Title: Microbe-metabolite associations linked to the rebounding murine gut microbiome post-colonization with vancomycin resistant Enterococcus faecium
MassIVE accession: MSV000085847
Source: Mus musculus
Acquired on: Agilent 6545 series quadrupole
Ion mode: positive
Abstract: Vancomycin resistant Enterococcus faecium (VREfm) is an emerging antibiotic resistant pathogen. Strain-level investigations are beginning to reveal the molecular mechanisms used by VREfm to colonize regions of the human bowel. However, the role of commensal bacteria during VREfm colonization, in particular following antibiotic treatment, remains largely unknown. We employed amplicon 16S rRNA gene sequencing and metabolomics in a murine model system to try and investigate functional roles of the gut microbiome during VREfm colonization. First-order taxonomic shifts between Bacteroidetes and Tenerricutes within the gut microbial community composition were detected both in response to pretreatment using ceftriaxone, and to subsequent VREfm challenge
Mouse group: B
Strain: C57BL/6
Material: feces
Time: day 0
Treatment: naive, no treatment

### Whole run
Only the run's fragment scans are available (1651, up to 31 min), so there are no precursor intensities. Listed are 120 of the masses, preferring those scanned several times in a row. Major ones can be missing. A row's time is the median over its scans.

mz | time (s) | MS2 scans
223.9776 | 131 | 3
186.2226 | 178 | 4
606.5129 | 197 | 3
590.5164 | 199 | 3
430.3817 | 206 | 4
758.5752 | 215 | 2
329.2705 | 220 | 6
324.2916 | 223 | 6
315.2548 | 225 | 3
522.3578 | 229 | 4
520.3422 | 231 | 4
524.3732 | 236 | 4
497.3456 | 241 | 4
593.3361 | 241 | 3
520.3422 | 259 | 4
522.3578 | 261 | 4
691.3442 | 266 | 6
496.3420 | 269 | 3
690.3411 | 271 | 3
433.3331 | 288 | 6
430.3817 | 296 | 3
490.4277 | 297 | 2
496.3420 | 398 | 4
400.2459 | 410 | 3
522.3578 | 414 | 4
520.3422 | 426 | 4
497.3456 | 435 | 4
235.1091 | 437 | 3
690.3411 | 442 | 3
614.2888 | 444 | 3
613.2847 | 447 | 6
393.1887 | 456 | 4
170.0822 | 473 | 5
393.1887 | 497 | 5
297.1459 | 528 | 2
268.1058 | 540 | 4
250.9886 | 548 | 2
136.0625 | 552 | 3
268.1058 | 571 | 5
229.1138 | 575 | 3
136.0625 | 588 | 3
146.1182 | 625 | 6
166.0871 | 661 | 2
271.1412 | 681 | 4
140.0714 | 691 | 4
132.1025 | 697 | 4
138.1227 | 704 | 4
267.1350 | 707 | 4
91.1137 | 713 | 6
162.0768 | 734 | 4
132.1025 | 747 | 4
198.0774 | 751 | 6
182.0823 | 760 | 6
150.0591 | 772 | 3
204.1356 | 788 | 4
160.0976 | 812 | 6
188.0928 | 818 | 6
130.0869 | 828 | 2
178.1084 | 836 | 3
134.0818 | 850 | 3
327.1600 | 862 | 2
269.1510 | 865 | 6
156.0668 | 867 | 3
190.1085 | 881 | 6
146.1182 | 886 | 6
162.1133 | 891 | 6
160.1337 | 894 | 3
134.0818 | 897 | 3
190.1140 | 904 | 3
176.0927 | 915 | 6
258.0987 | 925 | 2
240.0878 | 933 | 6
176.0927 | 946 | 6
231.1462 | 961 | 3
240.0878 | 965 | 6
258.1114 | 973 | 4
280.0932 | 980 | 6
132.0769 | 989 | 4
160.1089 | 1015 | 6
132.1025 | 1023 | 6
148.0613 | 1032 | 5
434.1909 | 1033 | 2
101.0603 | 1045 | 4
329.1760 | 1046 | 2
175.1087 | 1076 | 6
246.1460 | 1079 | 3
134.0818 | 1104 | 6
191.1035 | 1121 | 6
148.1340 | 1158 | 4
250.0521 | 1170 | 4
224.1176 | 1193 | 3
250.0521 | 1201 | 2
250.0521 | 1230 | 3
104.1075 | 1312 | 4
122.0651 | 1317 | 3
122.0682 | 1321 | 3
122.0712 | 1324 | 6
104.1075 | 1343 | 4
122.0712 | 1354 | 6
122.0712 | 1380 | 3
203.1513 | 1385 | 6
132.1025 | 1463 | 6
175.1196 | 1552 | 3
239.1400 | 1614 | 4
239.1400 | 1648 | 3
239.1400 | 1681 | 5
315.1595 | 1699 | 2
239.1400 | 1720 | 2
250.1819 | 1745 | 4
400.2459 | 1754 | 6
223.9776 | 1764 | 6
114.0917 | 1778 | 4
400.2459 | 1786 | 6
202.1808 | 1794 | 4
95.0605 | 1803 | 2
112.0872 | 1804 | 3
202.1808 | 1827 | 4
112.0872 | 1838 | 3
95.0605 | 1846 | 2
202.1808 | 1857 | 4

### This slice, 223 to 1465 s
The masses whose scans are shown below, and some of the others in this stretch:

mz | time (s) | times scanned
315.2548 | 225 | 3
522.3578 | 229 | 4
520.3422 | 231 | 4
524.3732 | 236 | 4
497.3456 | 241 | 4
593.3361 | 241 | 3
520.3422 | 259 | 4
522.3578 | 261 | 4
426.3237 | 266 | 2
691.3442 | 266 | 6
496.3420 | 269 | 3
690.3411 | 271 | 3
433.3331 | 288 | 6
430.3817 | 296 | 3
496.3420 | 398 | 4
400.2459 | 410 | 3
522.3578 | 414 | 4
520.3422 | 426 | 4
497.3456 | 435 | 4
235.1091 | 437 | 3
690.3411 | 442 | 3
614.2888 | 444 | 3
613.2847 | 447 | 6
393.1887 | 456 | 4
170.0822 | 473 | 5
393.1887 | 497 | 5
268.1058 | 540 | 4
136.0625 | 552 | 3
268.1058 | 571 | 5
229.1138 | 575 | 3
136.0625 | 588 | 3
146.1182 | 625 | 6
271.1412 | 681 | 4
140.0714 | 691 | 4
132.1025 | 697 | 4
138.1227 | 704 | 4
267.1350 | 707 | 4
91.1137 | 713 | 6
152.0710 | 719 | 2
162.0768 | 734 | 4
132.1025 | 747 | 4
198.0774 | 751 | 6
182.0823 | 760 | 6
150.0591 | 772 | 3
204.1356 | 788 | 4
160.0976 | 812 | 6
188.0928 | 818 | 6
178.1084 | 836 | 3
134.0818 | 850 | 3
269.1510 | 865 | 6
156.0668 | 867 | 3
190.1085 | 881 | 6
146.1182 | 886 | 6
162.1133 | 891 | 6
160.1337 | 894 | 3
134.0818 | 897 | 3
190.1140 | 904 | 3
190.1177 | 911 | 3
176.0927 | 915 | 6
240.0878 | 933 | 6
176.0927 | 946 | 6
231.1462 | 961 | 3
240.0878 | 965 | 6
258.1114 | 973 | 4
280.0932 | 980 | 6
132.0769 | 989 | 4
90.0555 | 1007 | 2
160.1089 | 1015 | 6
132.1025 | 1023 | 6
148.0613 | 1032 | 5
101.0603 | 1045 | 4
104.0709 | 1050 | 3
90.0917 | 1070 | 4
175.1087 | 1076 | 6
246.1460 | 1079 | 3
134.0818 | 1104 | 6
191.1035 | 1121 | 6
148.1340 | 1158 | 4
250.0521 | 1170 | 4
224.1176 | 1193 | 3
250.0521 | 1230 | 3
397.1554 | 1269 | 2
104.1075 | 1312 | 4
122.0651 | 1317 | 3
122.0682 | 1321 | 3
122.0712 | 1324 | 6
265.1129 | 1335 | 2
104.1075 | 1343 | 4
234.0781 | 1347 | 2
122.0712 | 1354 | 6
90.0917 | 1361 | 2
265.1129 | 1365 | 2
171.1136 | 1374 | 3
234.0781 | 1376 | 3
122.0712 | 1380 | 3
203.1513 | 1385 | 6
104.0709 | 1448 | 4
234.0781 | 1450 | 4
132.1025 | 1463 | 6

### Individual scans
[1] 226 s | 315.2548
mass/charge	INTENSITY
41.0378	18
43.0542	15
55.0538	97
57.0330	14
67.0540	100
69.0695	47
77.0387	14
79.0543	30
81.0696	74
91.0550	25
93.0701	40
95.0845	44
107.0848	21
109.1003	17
Ion C18H35O4+, likely [M+H]+ of C18H34O4; structure open. Estimated probability 0.87. Likely class: Fatty Acyls.
Annotated peaks:
  41.0378: C3H5+
  43.0542: C3H7+
  55.0538: C4H7+
  57.0330: C3H5O+
  67.0540: C5H7+
  69.0695: C5H9+
  77.0387: C6H5+
  79.0543: C6H7+
  81.0696: C6H9+
  91.0550: C7H7+
  93.0701: C7H9+
  95.0845: C7H11+
  107.0848: C8H11+
  109.1003: C8H13+

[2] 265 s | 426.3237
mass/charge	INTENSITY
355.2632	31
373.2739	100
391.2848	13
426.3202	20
[M+NH4]+ of C24H40O5; probably cholic acid, CC(CCC(=O)O)C1CCC2C3C(O)CC4CC(O)CCC4(C)C3CC(O)C12C or a near isomer. Estimated probability 0.89. Likely class: Steroids and steroid derivatives.
Annotated peaks:
  355.2632: C24H35O2+
  373.2739: C24H37O3+ (loss of 2 H2O + NH3)
  391.2848: C24H39O4+ (loss of H2O + NH3)
  426.3202: C24H44NO5+ precursor
Structure candidates for C24H40O5 [M+NH4]+, most likely first:
  cholic acid, CC(CCC(=O)O)C1CCC2C3C(O)CC4CC(O)CCC4(C)C3CC(O)C12C: 35%
  Muricholic acid, CC(CCC(=O)O)C1CCC2C3C(O)C(O)C4CC(O)CCC4(C)C3CCC12C: 16%
  1,3,12-Trihydroxycholan-24-oic acid, CC(CCC(=O)O)C1CCC2C3CCC4CC(O)CC(O)C4(C)C3CC(O)C12C: 5%
  avicholic acid, CC(CCC(=O)O)C1C(O)CC2C3C(O)CC4CC(O)CCC4(C)C3CCC21C: 4%
  6a,12a-Dihydroxylithocholic acid, CC(CCC(=O)O)C1CCC2C3CC(O)C4CC(O)CCC4(C)C3CC(O)C12C: 4%
  not listed: 36%

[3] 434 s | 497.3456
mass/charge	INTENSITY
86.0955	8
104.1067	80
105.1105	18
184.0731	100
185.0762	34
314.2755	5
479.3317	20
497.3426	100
Ion formula C24H51NO7P+; adduct and structure open. Estimated probability 0.98. Likely class: Glycerophospholipids. What was isolated is the M+1 isotope of that ion.

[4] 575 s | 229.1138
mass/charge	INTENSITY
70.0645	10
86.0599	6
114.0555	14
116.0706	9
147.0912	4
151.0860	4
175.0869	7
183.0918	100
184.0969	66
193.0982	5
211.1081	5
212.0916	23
Fragments with one fitting formula: 86.0599 C4H8NO+, 70.0645 C4H8N+.

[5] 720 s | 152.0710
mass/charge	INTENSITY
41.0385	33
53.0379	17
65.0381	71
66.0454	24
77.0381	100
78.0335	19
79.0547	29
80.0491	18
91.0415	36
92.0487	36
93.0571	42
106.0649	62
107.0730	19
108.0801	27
Ion C8H10NO2+, likely [M+H]+ of C8H9NO2; structure open. Estimated probability 0.77. Likely class: Pyridines and derivatives.
Annotated peaks:
  41.0385: C3H5+ (loss of C5H5NO2)
  53.0379: C4H5+ (loss of C4H5NO2)
  65.0381: C5H5+ (loss of C3H5NO2)
  77.0381: C6H5+ (loss of C2H5NO2)
  78.0335: C5H4N+ (loss of C3H6O2)
  79.0547: C6H7+ (loss of C2H3NO2)
  80.0491: C5H6N+ (loss of C3H4O2)
  91.0415: C6H5N+•
  92.0487: C6H6N+ (loss of C2H4O2)
  93.0571: C6H7N+•
  106.0649: C7H8N+ (loss of CH2O2)
  107.0730: C7H9N+•
  108.0801: C7H10N+ (loss of CO2)
Structure candidates for C8H9NO2 [M+H]+, most likely first:
  2,6-dimethylpyridine-3-carboxylic acid, Cc1ccc(C(=O)O)c(C)n1: 10%
  not listed: 90%

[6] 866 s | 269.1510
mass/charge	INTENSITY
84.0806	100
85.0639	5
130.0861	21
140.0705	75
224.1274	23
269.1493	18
Ion C13H21N2O4+, likely [M+H]+ of C13H20N2O4; structure open. Estimated probability 0.87. Likely class: Carboxylic acids and derivatives. This scan alone may not settle the call.
Annotated peaks:
  84.0806: C5H10N+ (loss of C8H11NO4)
  85.0639: C5H9O+ (loss of C8H12N2O3)
  130.0861: C6H12NO2+ (loss of C7H9NO2)
  140.0705: C7H10NO2+ (loss of C6H11NO2)
  224.1274: C12H18NO3+ (loss of CH3NO)
  269.1493: C13H21N2O4+ precursor

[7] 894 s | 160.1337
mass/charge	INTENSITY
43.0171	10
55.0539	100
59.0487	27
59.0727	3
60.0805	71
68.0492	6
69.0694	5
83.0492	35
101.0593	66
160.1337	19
Ion formula C8H18NO2+; adduct and structure open. Estimated probability 1.00.
Annotated peaks:
  43.0171: C2H3O+ (loss of C6H15NO)
  55.0539: C4H7+ (loss of C4H11NO2)
  59.0487: C3H7O+ (loss of C5H11NO)
  60.0805: C3H10N+ (loss of C5H8O2)
  68.0492: C4H6N+
  69.0694: C5H9+ (loss of C3H9NO2)
  83.0492: C5H7O+
  101.0593: C5H9O2+ (loss of C3H9N)
  160.1337: C8H18NO2+ precursor

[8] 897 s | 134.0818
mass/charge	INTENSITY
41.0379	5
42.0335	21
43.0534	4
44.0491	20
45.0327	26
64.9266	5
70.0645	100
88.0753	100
Ion C5H12NO3+, likely [M+H]+ of C5H11NO3; structure open. Estimated probability 0.99. Likely class: Carboxylic acids and derivatives.
Annotated peaks:
  41.0379: C3H5+ (loss of C2H7NO3)
  42.0335: C2H4N+ (loss of C3H8O3)
  44.0491: C2H6N+ (loss of C3H6O3)
  45.0327: C2H5O+ (loss of C3H7NO2)
  70.0645: C4H8N+ (loss of CH2O2 + H2O)
  88.0753: C4H10NO+ (loss of CH2O2)
Structure candidates for C5H11NO3 [M+H]+, most likely first:
  N,N-Bis(2-hydroxyethyl)formamide, O=CN(CCO)CCO: 11%
  3-(2-hydroxyethyl)-1,3-oxazolidin-2-ol, OCCN1CCOC1O: 5%
  N-(2,3-dihydroxypropyl)-N-methylformamide, CN(C=O)CC(O)CO: 3%
  not listed: 81%

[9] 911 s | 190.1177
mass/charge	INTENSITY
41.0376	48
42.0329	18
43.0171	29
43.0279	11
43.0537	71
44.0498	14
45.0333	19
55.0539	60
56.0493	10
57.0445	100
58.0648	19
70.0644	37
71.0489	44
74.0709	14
Fragments with one fitting formula: 74.0709 C2H8N3+, 71.0489 C4H7O+, 58.0648 C3H8N+, 57.0445 C2H5N2+, 56.0493 C3H6N+, 55.0539 C4H7+, 45.0333 C2H5O+, 44.0498 C2H6N+, 43.0537 C3H7+.

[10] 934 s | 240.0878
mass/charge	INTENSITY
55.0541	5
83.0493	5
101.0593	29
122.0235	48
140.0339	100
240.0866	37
Ion C11H14NO5+, likely [M+H]+ of C11H13NO5; structure open. Estimated probability 0.84.
Annotated peaks:
  55.0541: C4H7+ (loss of C7H7NO5)
  83.0493: C5H7O+ (loss of C6H7NO4)
  101.0593: C5H9O2+ (loss of C6H5NO3)
  122.0235: C6H4NO2+ (loss of C5H10O3)
  140.0339: C6H6NO3+ (loss of C5H8O2)
  240.0866: C11H14NO5+ precursor

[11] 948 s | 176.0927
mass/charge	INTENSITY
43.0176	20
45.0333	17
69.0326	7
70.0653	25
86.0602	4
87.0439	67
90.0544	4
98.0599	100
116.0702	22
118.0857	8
Ion formula C7H14NO4+; adduct and structure open. Estimated probability 1.00. Likely class: Carboxylic acids and derivatives.
Annotated peaks:
  43.0176: C2H3O+ (loss of C5H11NO3)
  45.0333: C2H5O+ (loss of C5H9NO3)
  69.0326: C4H5O+ (loss of C3H9NO3)
  70.0653: C4H8N+ (loss of C3H6O4)
  86.0602: C4H8NO+ (loss of C3H6O3)
  87.0439: C4H7O2+ (loss of C3H7NO2)
  98.0599: C5H8NO+ (loss of C2H6O3)
  116.0702: C5H10NO2+ (loss of C2H4O2)
  118.0857: C5H12NO2+ (loss of C2H2O2)

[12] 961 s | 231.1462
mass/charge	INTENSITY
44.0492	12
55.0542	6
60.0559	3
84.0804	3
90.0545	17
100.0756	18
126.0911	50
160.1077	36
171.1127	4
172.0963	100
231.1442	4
Ion C9H19N4O3+, likely [M+H]+ of C9H18N4O3; structure open. Estimated probability 0.99. Likely class: Carboxylic acids and derivatives.
Annotated peaks:
  44.0492: C2H6N+ (loss of C7H13N3O3)
  55.0542: C4H7+ (loss of C5H12N4O3)
  90.0545: C3H8NO2+ (loss of C6H11N3O)
  100.0756: C5H10NO+ (loss of C4H9N3O2)
  126.0911: C7H12NO+ (loss of C2H7N3O2)
  160.1077: C6H14N3O2+ (loss of C3H5NO)
  172.0963: C8H14NO3+ (loss of CH5N3)
  231.1442: C9H19N4O3+ precursor
Structure candidates for C9H18N4O3 [M+H]+, most likely first:
  CC(NC(=O)CCCCN=C(N)N)C(=O)O (in silico): 19%
  not listed: 81%

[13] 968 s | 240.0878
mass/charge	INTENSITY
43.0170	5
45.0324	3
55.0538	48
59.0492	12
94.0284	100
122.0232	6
Ion C11H14NO5+, likely [M+H]+ of C11H13NO5; structure open. Estimated probability 0.99. Likely class: Pyridines and derivatives.
Annotated peaks:
  43.0170: C2H3O+ (loss of C9H11NO4)
  55.0538: C4H7+ (loss of C7H7NO5)
  59.0492: C3H7O+ (loss of C8H7NO4)
  94.0284: C5H4NO+ (loss of C6H10O4)
  122.0232: C6H4NO2+ (loss of C5H10O3)

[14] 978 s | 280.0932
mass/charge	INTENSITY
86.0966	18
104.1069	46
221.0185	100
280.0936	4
Glycero-3-phosphocholine, C[N+](C)(C)CCOP(=O)([O-])OCC(O)CO; C8H20NO6P, [M+Na]+. No standard was run. Estimated probability 0.98. Likely class: Glycerophospholipids.
Annotated peaks:
  86.0966: C5H12N+ (loss of C3H8NaO6P)
  104.1069: C5H14NO+ choline
  221.0185: C5H11NaO6P+ (*CCOP(=O)([O-])OCC(O)CO)
  280.0936: C8H20NNaO6P+ precursor
Structure candidates for C8H20NO6P [M+Na]+, most likely first:
  Glycero-3-phosphocholine, C[N+](C)(C)CCOP(=O)([O-])OCC(O)CO: 98%
  not listed: 2%

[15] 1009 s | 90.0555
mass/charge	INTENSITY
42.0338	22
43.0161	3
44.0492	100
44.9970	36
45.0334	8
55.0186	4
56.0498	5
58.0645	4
Ion C3H8NO2+, likely [M+H]+ of C3H7NO2; structure open. Estimated probability 0.98. Likely class: Carboxylic acids and derivatives.
Annotated peaks:
  42.0338: C2H4N+ (loss of CH4O2)
  44.0492: C2H6N+ (loss of CH2O2)
  44.9970: CHO2+ (loss of C2H7N)
  45.0334: C2H5O+ (loss of CH3NO)
Structure candidates for C3H7NO2 [M+H]+, most likely first:
  Alanine, CC(N)C(=O)O: 48%
  Sarcosine, CNCC(=O)O: 10%
  beta-Alanine, NCCC(=O)O: 5%
  not listed: 37%

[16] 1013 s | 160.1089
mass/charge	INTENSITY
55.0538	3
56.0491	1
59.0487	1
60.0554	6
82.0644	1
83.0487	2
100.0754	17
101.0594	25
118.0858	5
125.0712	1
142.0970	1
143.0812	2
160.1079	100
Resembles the [M+H]+ spectrum of 4-guanidinobutanoic acid (NC(N)=NCCCC(=O)O, m/z 146.0924); the precursor differs by +CH2. That gives C6H13N3O2 ([M+H]+). Probably one more CH2 (methylated form or homolog); the site is not known. The scaffold is a hypothesis.
Annotated peaks:
  55.0538: C4H7+ (loss of C2H7N3O2)
  56.0491: C3H6N+ (loss of C3H8N2O2)
  59.0487: C3H7O+ (loss of C3H7N3O)
  82.0644: C5H8N+ (loss of CH6N2O2)
  83.0487: C5H7O+ (loss of CH7N3O)
  100.0754: C5H10NO+ (loss of CH4N2O)
  101.0594: C5H9O2+ (loss of CH5N3)
  118.0858: C5H12NO2+ (loss of CH2N2)
  125.0712: C6H9N2O+ (loss of H2O + NH3)
  142.0970: C6H12N3O+ (loss of H2O)
  143.0812: C6H11N2O2+ (loss of NH3)
  160.1079: C6H14N3O2+ precursor

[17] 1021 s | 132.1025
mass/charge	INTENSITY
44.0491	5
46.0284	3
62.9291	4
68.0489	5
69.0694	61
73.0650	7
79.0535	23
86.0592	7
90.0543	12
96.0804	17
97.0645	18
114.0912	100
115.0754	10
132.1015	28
[M+H]+ of C6H13NO2. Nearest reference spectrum Aminocaproic acid, OC(=O)CCCCCN; the fit is partial, so an isomer is as likely. Compound class: Lipids and lipid-like molecules / Fatty Acyls.
Annotated peaks:
  46.0284: CH4NO+ (loss of C5H10O)
  68.0489: C4H6N+
  69.0694: C5H9+ (loss of CH5NO2)
  73.0650: C4H9O+ (loss of C2H5NO)
  79.0535: C6H7+ (loss of 2 H2O + NH3)
  96.0804: C6H10N+ (loss of 2 H2O)
  97.0645: C6H9O+ (loss of H2O + NH3)
  114.0912: C6H12NO+ (loss of H2O)
  115.0754: C6H11O2+ (loss of NH3)
  132.1015: C6H14NO2+ precursor

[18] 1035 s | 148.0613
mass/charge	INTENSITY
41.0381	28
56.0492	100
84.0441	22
glutamic acid, NC(CCC(=O)O)C(=O)O; C5H9NO4, [M+H]+. No standard was run. Estimated probability 0.92. Likely class: Carboxylic acids and derivatives.
Annotated peaks:
  41.0381: C3H5+ (loss of C2H5NO4)
  56.0492: C3H6N+ (loss of C2H4O4)
  84.0441: C4H6NO+ (loss of CH2O2 + H2O)
Structure candidates for C5H9NO4 [M+H]+, most likely first:
  glutamic acid, NC(CCC(=O)O)C(=O)O: 92%
  not listed: 8%

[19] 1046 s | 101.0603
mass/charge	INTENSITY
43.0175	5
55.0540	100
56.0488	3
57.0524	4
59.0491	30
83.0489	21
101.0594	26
Ion C5H9O2+, likely [M+H]+ of C5H8O2; structure open. Estimated probability 0.99.
Annotated peaks:
  43.0175: C2H3O+ (loss of C3H6O)
  55.0540: C4H7+ (loss of CH2O2)
  59.0491: C3H7O+ (loss of C2H2O)
  83.0489: C5H7O+ (loss of H2O)
  101.0594: C5H9O2+ precursor
Structure candidates for C5H8O2 [M+H]+, most likely first:
  5-valerolactone, O=C1CCCCO1: 44%
  Gamma-Valerolactone, CC1CCC(=O)O1: 5%
  not listed: 51%

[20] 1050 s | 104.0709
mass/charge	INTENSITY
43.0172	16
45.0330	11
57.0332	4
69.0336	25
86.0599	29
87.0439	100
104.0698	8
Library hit: gamma-Aminobutyric acid; C4H9NO2; [M+H]+; NCCCC(=O)O. Compound class: Organic acids and derivatives / Carboxylic acids and derivatives.
Annotated peaks:
  43.0172: C2H3O+ (loss of C2H7NO)
  45.0330: C2H5O+ (loss of C2H5NO)
  69.0336: C4H5O+ (loss of H2O + NH3)
  86.0599: C4H8NO+ (loss of H2O)
  87.0439: C4H7O2+ (loss of NH3)
  104.0698: C4H10NO2+ precursor

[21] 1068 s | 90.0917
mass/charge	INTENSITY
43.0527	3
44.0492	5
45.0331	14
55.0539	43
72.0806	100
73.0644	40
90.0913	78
Tentatively Dimethylethanolamine, CN(C)CCO (C4H11NO, [M+H]+). Estimated probability 0.54.
Annotated peaks:
  44.0492: C2H6N+ (loss of C2H6O)
  45.0331: C2H5O+ (loss of C2H7N)
  55.0539: C4H7+ (loss of H2O + NH3)
  72.0806: C4H10N+ (loss of H2O)
  73.0644: C4H9O+ (loss of NH3)
  90.0913: C4H12NO+ precursor
Structure candidates for C4H11NO [M+H]+, most likely first:
  Dimethylethanolamine, CN(C)CCO: 54%
  3-aminobutan-2-ol, CC(N)C(C)O: 15%
  not listed: 31%

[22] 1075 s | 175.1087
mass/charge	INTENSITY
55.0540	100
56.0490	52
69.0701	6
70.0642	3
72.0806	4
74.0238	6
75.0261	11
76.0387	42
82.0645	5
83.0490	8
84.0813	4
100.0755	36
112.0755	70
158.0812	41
Ion C7H15N2O3+, likely [M+H]+ of C7H14N2O3; structure open. Estimated probability 1.00. Likely class: Carboxylic acids and derivatives.
Annotated peaks:
  55.0540: C4H7+ (loss of C3H8N2O3)
  56.0490: C3H6N+ (loss of C4H9NO3)
  69.0701: C5H9+ (loss of C2H6N2O3)
  74.0238: C2H4NO2+ (loss of C5H11NO)
  76.0387: C2H6NO2+ (loss of C5H9NO)
  82.0645: C5H8N+ (loss of C2H7NO3)
  83.0490: C5H7O+ (loss of C2H8N2O2)
  100.0755: C5H10NO+ (loss of C2H5NO2)
  112.0755: C6H10NO+ (loss of CH5NO2)
  158.0812: C7H12NO3+ (loss of NH3)
Structure candidates for C7H14N2O3 [M+H]+, most likely first:
  2-(5-aminopentanoylamino)acetic acid, NCCCCC(=O)NCC(=O)O (in silico): 22%
  not listed: 78%

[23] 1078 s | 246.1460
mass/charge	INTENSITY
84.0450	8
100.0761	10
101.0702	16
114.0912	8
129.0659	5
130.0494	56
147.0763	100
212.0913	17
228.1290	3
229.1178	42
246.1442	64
Ion C10H20N3O4+, likely [M+H]+ of C10H19N3O4; structure open. Estimated probability 0.99. Likely class: Carboxylic acids and derivatives.
Annotated peaks:
  84.0450: C4H6NO+ (loss of C6H14N2O3)
  100.0761: C5H10NO+ (loss of C5H10N2O3)
  101.0702: C4H9N2O+ (loss of C6H11NO3)
  114.0912: C6H12NO+ (loss of C4H8N2O3)
  129.0659: C5H9N2O2+ (loss of C5H11NO2)
  130.0494: C5H8NO3+ (loss of C5H12N2O)
  147.0763: C5H11N2O3+ (loss of C5H9NO)
  229.1178: C10H17N2O4+ (loss of NH3)
  246.1442: C10H20N3O4+ precursor
Structure candidates for C10H19N3O4 [M+H]+, most likely first:
  5-amino-2-(5-aminopentanoylamino)-5-oxopentanoic acid, NCCCCC(=O)NC(CCC(N)=O)C(=O)O (in silico): 17%
  5-amino-2-(4-aminopentanoylamino)-5-oxopentanoic acid, CC(N)CCC(=O)NC(CCC(N)=O)C(=O)O (in silico): 5%
  not listed: 78%

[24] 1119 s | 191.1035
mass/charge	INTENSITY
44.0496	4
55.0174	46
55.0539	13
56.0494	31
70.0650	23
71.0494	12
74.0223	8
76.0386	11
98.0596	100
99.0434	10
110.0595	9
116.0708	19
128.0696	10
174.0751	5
Ion C7H15N2O4+, likely [M+H]+ of C7H14N2O4; structure open. Estimated probability 1.00. Likely class: Carboxylic acids and derivatives.
Annotated peaks:
  44.0496: C2H6N+ (loss of C5H9NO4)
  55.0174: C3H3O+ (loss of C4H12N2O3)
  55.0539: C4H7+ (loss of C3H8N2O4)
  56.0494: C3H6N+ (loss of C4H9NO4)
  70.0650: C4H8N+ (loss of C3H7NO4)
  71.0494: C4H7O+ (loss of C3H8N2O3)
  76.0386: C2H6NO2+ (loss of C5H9NO2)
  98.0596: C5H8NO+ (loss of C2H7NO3)
  99.0434: C5H7O2+ (loss of C2H8N2O2)
  110.0595: C6H8NO+
  116.0708: C5H10NO2+ (loss of C2H5NO2)
  128.0696: C6H10NO2+ (loss of CH5NO2)
  174.0751: C7H12NO4+ (loss of NH3)
Structure candidates for C7H14N2O4 [M+H]+, most likely first:
  NCC(O)CCC(=O)NCC(=O)O (in silico): 14%
  not listed: 86%

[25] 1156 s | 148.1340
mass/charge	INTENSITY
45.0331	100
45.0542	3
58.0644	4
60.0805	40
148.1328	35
Ion C7H18NO2+, likely [M]+ of C7H18NO2; structure open. Estimated probability 0.94. Likely class: Organonitrogen compounds.
Annotated peaks:
  45.0331: C2H5O+ (loss of C5H13NO)
  58.0644: C3H8N+ (loss of C4H10O2)
  60.0805: C3H10N+ (loss of C4H8O2)
  148.1328: C7H18NO2+ precursor
Structure candidates for C7H18NO2 [M]+, most likely first:
  2-(2-hydroxyethoxy)ethyl-trimethylazanium, C[N+](C)(C)CCOCCO: 14%
  2-(methoxymethoxy)ethyl-trimethylazanium, COCOCC[N+](C)(C)C: 10%
  not listed: 76%

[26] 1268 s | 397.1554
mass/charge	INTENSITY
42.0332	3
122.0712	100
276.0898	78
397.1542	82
Fragments with one fitting formula: 122.0712 C6H8N3+. Candidate ion formulas, none certain: C20H22ClN6O+, score 0.41; C17H25N4O5S+, score 0.31.

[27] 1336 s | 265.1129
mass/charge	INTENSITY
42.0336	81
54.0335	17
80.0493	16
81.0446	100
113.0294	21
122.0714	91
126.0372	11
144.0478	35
[M]+, C12H17N4OS, C(c1cnc(C)nc1N)[n+]1csc(CCO)c1C, Thiamine [level 2]. (Organoheterocyclic compounds > Diazines).
Annotated peaks:
  42.0336: C2H4N+
  54.0335: C3H4N+
  80.0493: C5H6N+ (loss of C7H11N3OS)
  81.0446: C4H5N2+ (loss of C8H12N2OS)
  122.0714: C6H8N3+ (*Cc1cnc(C)nc1N)
  126.0372: C6H8NS+ (loss of C6H9N3O)
  144.0478: C6H10NOS+ (loss of C6H7N3)

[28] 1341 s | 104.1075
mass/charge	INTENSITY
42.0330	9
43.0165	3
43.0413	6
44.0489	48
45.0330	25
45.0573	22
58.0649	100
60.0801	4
[M]+, C5H14NO, C[N+](C)(C)CCO, Choline [level 2]. (Organic nitrogen compounds > Organonitrogen compounds).
Annotated peaks:
  42.0330: C2H4N+
  44.0489: C2H6N+ (loss of C3H8O)
  45.0330: C2H5O+ (loss of C3H9N)
  58.0649: C3H8N+ dimethyliminium
  60.0801: C3H10N+ protonated trimethylamine

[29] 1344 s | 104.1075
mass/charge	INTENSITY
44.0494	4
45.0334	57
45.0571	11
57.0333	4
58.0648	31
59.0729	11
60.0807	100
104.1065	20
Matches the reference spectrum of Choline. Formula C5H14NO, ion [M]+, structure C[N+](C)(C)CCO. Class: Organonitrogen compounds.
Annotated peaks:
  44.0494: C2H6N+ (loss of C3H8O)
  45.0334: C2H5O+ (loss of C3H9N)
  58.0648: C3H8N+ dimethyliminium
  60.0807: C3H10N+ protonated trimethylamine
  104.1065: C5H14NO+ precursor

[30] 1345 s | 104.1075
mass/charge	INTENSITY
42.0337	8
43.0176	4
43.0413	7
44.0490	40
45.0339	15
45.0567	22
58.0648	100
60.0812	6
[M]+ of Choline (C5H14NO); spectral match. C[N+](C)(C)CCO. (Organic nitrogen compounds / Organonitrogen compounds).
Annotated peaks:
  42.0337: C2H4N+
  43.0176: C2H3O+
  44.0490: C2H6N+ (loss of C3H8O)
  45.0339: C2H5O+ (loss of C3H9N)
  58.0648: C3H8N+ dimethyliminium
  60.0812: C3H10N+ protonated trimethylamine

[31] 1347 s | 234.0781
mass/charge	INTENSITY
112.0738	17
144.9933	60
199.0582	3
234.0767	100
Ion C7H17NNaO4S+, likely [M+Na]+ of C7H17NO4S; structure open. Estimated probability 0.99. Likely class: Organic sulfonic acids and derivatives.
Annotated peaks:
  112.0738: C4H11NNaO+ (loss of C3H6O3S)
  144.9933: C3H6NaO3S+ (loss of C4H11NO)
  234.0767: C7H17NNaO4S+ precursor
Structure candidates for C7H17NO4S [M+Na]+, most likely first:
  C[N+](C)(CCO)CCCS(=O)(=O)[O-]: 54%
  not listed: 46%

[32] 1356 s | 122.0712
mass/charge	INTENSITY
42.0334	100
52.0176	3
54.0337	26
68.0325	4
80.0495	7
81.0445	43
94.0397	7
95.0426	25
Ion formula probably C6H8N3+. Estimated probability 0.82.
Annotated peaks:
  42.0334: C2H4N+ (loss of C4H4N2)
  54.0337: C3H4N+ (loss of C3H4N2)
  80.0495: C5H6N+ (loss of CH2N2)
  81.0445: C4H5N2+ (loss of C2H3N)
  94.0397: C4H4N3+ (loss of C2H4)

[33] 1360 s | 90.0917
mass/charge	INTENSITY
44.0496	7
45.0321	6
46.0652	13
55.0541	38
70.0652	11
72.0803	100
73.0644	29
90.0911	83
Ion C4H12NO+, likely [M+H]+ of C4H11NO; structure open. Estimated probability 1.00. Likely class: Organonitrogen compounds.
Annotated peaks:
  44.0496: C2H6N+ (loss of C2H6O)
  46.0652: C2H8N+ (loss of C2H4O)
  55.0541: C4H7+ (loss of H2O + NH3)
  72.0803: C4H10N+ (loss of H2O)
  73.0644: C4H9O+ (loss of NH3)
  90.0911: C4H12NO+ precursor
Structure candidates for C4H11NO [M+H]+, most likely first:
  Dimethylethanolamine, CN(C)CCO: 40%
  4-Amino-1-butanol, NCCCCO: 9%
  3-aminobutan-2-ol, CC(N)C(C)O: 4%
  not listed: 47%

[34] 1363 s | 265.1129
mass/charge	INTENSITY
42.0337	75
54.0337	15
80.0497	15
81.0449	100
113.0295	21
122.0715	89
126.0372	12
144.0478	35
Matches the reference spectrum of Thiamine. Formula C12H17N4OS, ion [M]+, structure Cc1ncc(C[n+]2csc(CCO)c2C)c(N)n1. (Organoheterocyclic compounds / Diazines).
Annotated peaks:
  42.0337: C2H4N+
  54.0337: C3H4N+
  80.0497: C5H6N+ (loss of C7H11N3OS)
  81.0449: C4H5N2+ (loss of C8H12N2OS)
  122.0715: C6H8N3+ (*Cc1cnc(C)nc1N)
  126.0372: C6H8NS+ (loss of C6H9N3O)
  144.0478: C6H10NOS+ (loss of C6H7N3)

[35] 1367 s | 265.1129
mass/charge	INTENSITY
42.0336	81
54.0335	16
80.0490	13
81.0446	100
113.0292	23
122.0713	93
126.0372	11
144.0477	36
C12H17N4OS, seen as [M]+. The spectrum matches Thiamine, Cc1ncc(C[n+]2csc(CCO)c2C)c(N)n1 (MSI level 2). (Organoheterocyclic compounds > Diazines).
Annotated peaks:
  42.0336: C2H4N+
  54.0335: C3H4N+
  80.0490: C5H6N+ (loss of C7H11N3OS)
  81.0446: C4H5N2+ (loss of C8H12N2OS)
  122.0713: C6H8N3+ (*Cc1cnc(C)nc1N)
  126.0372: C6H8NS+ (loss of C6H9N3O)
  144.0477: C6H10NOS+ (loss of C6H7N3)

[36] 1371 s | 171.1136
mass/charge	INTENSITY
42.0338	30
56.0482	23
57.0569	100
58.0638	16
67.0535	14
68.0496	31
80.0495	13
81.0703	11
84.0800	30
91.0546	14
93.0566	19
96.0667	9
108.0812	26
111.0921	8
Ion formula C8H15N2O2+; adduct and structure open. Estimated probability 0.99.
Annotated peaks:
  42.0338: C2H4N+ (loss of C6H11NO2)
  67.0535: C5H7+ (loss of C3H8N2O2)
  68.0496: C4H6N+ (loss of C4H9NO2)
  80.0495: C5H6N+ (loss of C3H9NO2)
  81.0703: C6H9+ (loss of C2H6N2O2)
  84.0800: C5H10N+ (loss of C3H5NO2)
  91.0546: C7H7+
  93.0566: C6H7N+•
  108.0812: C7H10N+ (loss of CH5NO2)
  111.0921: C6H11N2+ (loss of C2H4O2)

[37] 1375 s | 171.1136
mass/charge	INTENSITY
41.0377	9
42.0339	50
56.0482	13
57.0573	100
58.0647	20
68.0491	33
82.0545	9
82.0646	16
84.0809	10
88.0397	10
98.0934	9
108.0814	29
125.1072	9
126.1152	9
Ion formula C8H15N2O2+; adduct and structure open. Estimated probability 0.99.
Annotated peaks:
  41.0377: C3H5+ (loss of C5H10N2O2)
  42.0339: C2H4N+ (loss of C6H11NO2)
  58.0647: C3H8N+ (loss of C5H7NO2)
  68.0491: C4H6N+ (loss of C4H9NO2)
  82.0646: C5H8N+ (loss of C3H7NO2)
  84.0809: C5H10N+ (loss of C3H5NO2)
  88.0397: C3H6NO2+ (loss of C5H9N)
  108.0814: C7H10N+ (loss of CH5NO2)
  125.1072: C7H13N2+ (loss of CH2O2)

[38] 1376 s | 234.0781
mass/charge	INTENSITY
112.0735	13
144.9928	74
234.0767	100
Ion C7H17NNaO4S+, likely [M+Na]+ of C7H17NO4S; structure open. Estimated probability 0.99. Likely class: Organic sulfonic acids and derivatives.
Annotated peaks:
  112.0735: C4H11NNaO+ (loss of C3H6O3S)
  144.9928: C3H6NaO3S+ (loss of C4H11NO)
  234.0767: C7H17NNaO4S+ precursor
Structure candidates for C7H17NO4S [M+Na]+, most likely first:
  C[N+](C)(CCO)CCCS(=O)(=O)[O-]: 54%
  not listed: 46%

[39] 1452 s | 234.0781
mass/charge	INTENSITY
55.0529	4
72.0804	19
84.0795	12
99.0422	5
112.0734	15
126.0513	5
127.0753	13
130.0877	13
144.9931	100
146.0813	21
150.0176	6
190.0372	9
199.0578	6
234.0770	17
Ion C7H17NNaO4S+, likely [M+Na]+ of C7H17NO4S; structure open. Estimated probability 0.90. Likely class: Organic sulfonic acids and derivatives. This scan alone may not settle the call.
Annotated peaks:
  72.0804: C4H10N+ (loss of C3H7NaO4S)
  99.0422: C3H8NaO2+ (loss of C4H9NO2S)
  112.0734: C4H11NNaO+ (loss of C3H6O3S)
  127.0753: C7H11O2+
  144.9931: C3H6NaO3S+ (loss of C4H11NO)
  146.0813: C6H12NO3+
  234.0770: C7H17NNaO4S+ precursor
Structure candidates for C7H17NO4S [M+Na]+, most likely first:
  C[N+](C)(CCO)CCCS(=O)(=O)[O-]: 43%
  not listed: 57%

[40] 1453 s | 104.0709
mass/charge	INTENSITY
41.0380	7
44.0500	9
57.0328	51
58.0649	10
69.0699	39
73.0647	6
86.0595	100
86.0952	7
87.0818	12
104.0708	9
Likely 3-aminoisobutanoic acid, CC(CN)C(=O)O (C4H9NO2, [M+H]+). Estimated probability 0.85. Likely class: Carboxylic acids and derivatives.
Annotated peaks:
  41.0380: C3H5+ (loss of CH5NO2)
  44.0500: C2H6N+ (loss of C2H4O2)
  57.0328: C3H5O+ (loss of CH5NO)
  58.0649: C3H8N+ (loss of CH2O2)
  86.0595: C4H8NO+ (loss of H2O)
  104.0708: C4H10NO2+ precursor
Structure candidates for C4H9NO2 [M+H]+, most likely first:
  3-aminoisobutanoic acid, CC(CN)C(=O)O: 85%
  not listed: 15%

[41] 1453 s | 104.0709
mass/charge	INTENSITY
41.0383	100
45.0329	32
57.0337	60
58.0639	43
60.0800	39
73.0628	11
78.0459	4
Likely 3-aminoisobutanoic acid, CC(CN)C(=O)O (C4H9NO2, [M+H]+). Estimated probability 0.87. Likely class: Carboxylic acids and derivatives.
Annotated peaks:
  41.0383: C3H5+ (loss of CH5NO2)
  45.0329: C2H5O+ (loss of C2H5NO)
  57.0337: C3H5O+ (loss of CH5NO)
  60.0800: C3H10N+ (loss of CO2)
Structure candidates for C4H9NO2 [M+H]+, most likely first:
  3-aminoisobutanoic acid, CC(CN)C(=O)O: 87%
  not listed: 13%

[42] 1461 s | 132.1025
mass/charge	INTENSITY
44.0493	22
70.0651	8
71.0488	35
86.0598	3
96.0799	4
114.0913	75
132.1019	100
Level 3: related to the [M+H]+ ion of 1-(2-Hydroxyethyl)pyrrolidin-2-one, O=C1CCCN1CCO, with +H2 (+2.0157 Da). Ion C6H14NO2+, neutral C6H13NO2. The scaffold is a hypothesis.
Annotated peaks:
  44.0493: C2H6N+ (loss of C4H8O2)
  71.0488: C4H7O+ (loss of C2H7NO)
  96.0799: C6H10N+ (loss of 2 H2O)
  114.0913: C6H12NO+ (loss of H2O)
  132.1019: C6H14NO2+ precursor

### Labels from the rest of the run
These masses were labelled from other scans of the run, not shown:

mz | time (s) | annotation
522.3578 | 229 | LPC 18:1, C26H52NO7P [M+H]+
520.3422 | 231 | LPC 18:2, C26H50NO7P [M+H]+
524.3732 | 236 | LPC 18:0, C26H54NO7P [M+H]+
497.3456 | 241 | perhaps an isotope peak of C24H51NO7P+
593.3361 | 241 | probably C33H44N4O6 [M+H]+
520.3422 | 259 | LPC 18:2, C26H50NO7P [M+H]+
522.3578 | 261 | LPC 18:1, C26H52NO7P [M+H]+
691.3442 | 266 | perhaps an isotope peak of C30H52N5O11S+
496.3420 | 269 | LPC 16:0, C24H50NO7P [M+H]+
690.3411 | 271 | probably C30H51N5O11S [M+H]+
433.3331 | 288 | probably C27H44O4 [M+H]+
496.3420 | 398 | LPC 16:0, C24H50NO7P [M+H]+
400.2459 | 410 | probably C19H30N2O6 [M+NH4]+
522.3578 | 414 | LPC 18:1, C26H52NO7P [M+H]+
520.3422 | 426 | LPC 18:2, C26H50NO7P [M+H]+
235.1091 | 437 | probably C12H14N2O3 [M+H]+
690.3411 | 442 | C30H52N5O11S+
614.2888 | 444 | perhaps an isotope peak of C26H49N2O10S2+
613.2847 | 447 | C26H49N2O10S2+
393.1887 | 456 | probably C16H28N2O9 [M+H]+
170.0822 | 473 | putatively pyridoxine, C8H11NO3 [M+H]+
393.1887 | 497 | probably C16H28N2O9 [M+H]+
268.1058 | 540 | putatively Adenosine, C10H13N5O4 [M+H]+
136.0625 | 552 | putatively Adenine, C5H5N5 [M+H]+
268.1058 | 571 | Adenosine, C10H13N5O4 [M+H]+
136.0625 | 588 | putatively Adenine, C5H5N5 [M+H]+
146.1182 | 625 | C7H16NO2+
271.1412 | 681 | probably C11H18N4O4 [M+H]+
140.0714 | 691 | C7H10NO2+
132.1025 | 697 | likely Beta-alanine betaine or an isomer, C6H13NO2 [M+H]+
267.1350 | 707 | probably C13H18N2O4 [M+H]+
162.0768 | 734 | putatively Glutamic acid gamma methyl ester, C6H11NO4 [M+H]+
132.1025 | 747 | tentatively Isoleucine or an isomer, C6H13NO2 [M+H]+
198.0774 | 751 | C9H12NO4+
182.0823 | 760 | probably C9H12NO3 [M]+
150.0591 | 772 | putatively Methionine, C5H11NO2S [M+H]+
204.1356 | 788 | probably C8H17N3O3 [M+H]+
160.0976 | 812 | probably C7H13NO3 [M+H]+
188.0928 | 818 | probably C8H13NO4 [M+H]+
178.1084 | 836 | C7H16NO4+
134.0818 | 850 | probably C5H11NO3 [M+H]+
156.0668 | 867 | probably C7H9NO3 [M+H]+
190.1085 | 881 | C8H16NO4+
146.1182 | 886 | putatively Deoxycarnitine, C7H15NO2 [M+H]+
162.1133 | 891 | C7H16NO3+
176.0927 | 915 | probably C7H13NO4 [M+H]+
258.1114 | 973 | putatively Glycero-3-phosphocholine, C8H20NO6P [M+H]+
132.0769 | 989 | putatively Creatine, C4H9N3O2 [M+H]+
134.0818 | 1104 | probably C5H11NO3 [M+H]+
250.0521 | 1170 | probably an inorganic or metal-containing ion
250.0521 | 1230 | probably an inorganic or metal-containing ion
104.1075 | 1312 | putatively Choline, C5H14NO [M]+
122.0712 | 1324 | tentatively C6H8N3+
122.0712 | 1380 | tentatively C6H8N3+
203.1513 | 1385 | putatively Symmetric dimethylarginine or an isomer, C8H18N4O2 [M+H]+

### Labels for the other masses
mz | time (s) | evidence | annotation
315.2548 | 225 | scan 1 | probably C18H34O4 [M+H]+
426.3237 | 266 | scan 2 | likely cholic acid or an isomer, C24H40O5 [M+NH4]+
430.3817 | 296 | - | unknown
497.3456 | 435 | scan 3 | perhaps an isotope peak of C24H51NO7P+
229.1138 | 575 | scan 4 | unknown
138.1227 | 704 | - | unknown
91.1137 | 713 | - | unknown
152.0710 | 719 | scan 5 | probably C8H9NO2 [M+H]+
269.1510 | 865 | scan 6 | probably C13H20N2O4 [M+H]+
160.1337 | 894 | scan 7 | C8H18NO2+
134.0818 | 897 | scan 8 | probably C5H11NO3 [M+H]+
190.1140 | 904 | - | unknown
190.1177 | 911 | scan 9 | unknown
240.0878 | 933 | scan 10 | probably C11H13NO5 [M+H]+
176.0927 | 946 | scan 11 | C7H14NO4+
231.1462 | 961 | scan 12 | probably C9H18N4O3 [M+H]+
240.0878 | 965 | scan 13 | probably C11H13NO5 [M+H]+
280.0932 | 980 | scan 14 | Glycero-3-phosphocholine, C8H20NO6P [M+Na]+
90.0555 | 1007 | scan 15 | probably C3H7NO2 [M+H]+
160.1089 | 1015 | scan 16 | probably C6H13N3O2 [M+H]+
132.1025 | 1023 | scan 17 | tentatively Aminocaproic acid or an isomer, C6H13NO2 [M+H]+
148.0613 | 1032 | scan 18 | glutamic acid, C5H9NO4 [M+H]+
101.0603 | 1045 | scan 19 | probably C5H8O2 [M+H]+
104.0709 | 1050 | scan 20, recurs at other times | putatively gamma-Aminobutyric acid, C4H9NO2 [M+H]+ (perhaps background, or a peak's tail)
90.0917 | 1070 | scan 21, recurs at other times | tentatively Dimethylethanolamine, C4H11NO [M+H]+ (perhaps background, or a peak's tail)
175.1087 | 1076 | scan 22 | probably C7H14N2O3 [M+H]+
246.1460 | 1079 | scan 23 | probably C10H19N3O4 [M+H]+
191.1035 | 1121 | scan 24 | probably C7H14N2O4 [M+H]+
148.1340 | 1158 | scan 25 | probably C7H18NO2 [M]+
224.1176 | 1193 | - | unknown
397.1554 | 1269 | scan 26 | unknown
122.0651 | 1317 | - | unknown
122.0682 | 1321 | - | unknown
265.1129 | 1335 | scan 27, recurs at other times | putatively Thiamine, C12H17N4OS [M]+ (perhaps background, or a peak's tail)
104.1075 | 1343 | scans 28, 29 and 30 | putatively Choline, C5H14NO [M]+
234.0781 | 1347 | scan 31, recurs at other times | probably C7H17NO4S [M+Na]+ (perhaps background, or a peak's tail)
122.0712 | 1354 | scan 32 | tentatively C6H8N3+
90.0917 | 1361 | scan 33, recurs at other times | probably C4H11NO [M+H]+ (perhaps background, or a peak's tail)
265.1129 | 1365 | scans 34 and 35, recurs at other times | putatively Thiamine, C12H17N4OS [M]+ (perhaps background, or a peak's tail)
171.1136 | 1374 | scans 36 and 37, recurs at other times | C8H15N2O2+ (perhaps background, or a peak's tail)
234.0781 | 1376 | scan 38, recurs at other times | probably C7H17NO4S [M+Na]+ (perhaps background, or a peak's tail)
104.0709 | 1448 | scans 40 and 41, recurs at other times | likely 3-aminoisobutanoic acid, C4H9NO2 [M+H]+ (perhaps background, or a peak's tail)
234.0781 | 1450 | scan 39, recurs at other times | probably C7H17NO4S [M+Na]+ (perhaps background, or a peak's tail)
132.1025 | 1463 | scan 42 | probably C6H13NO2 [M+H]+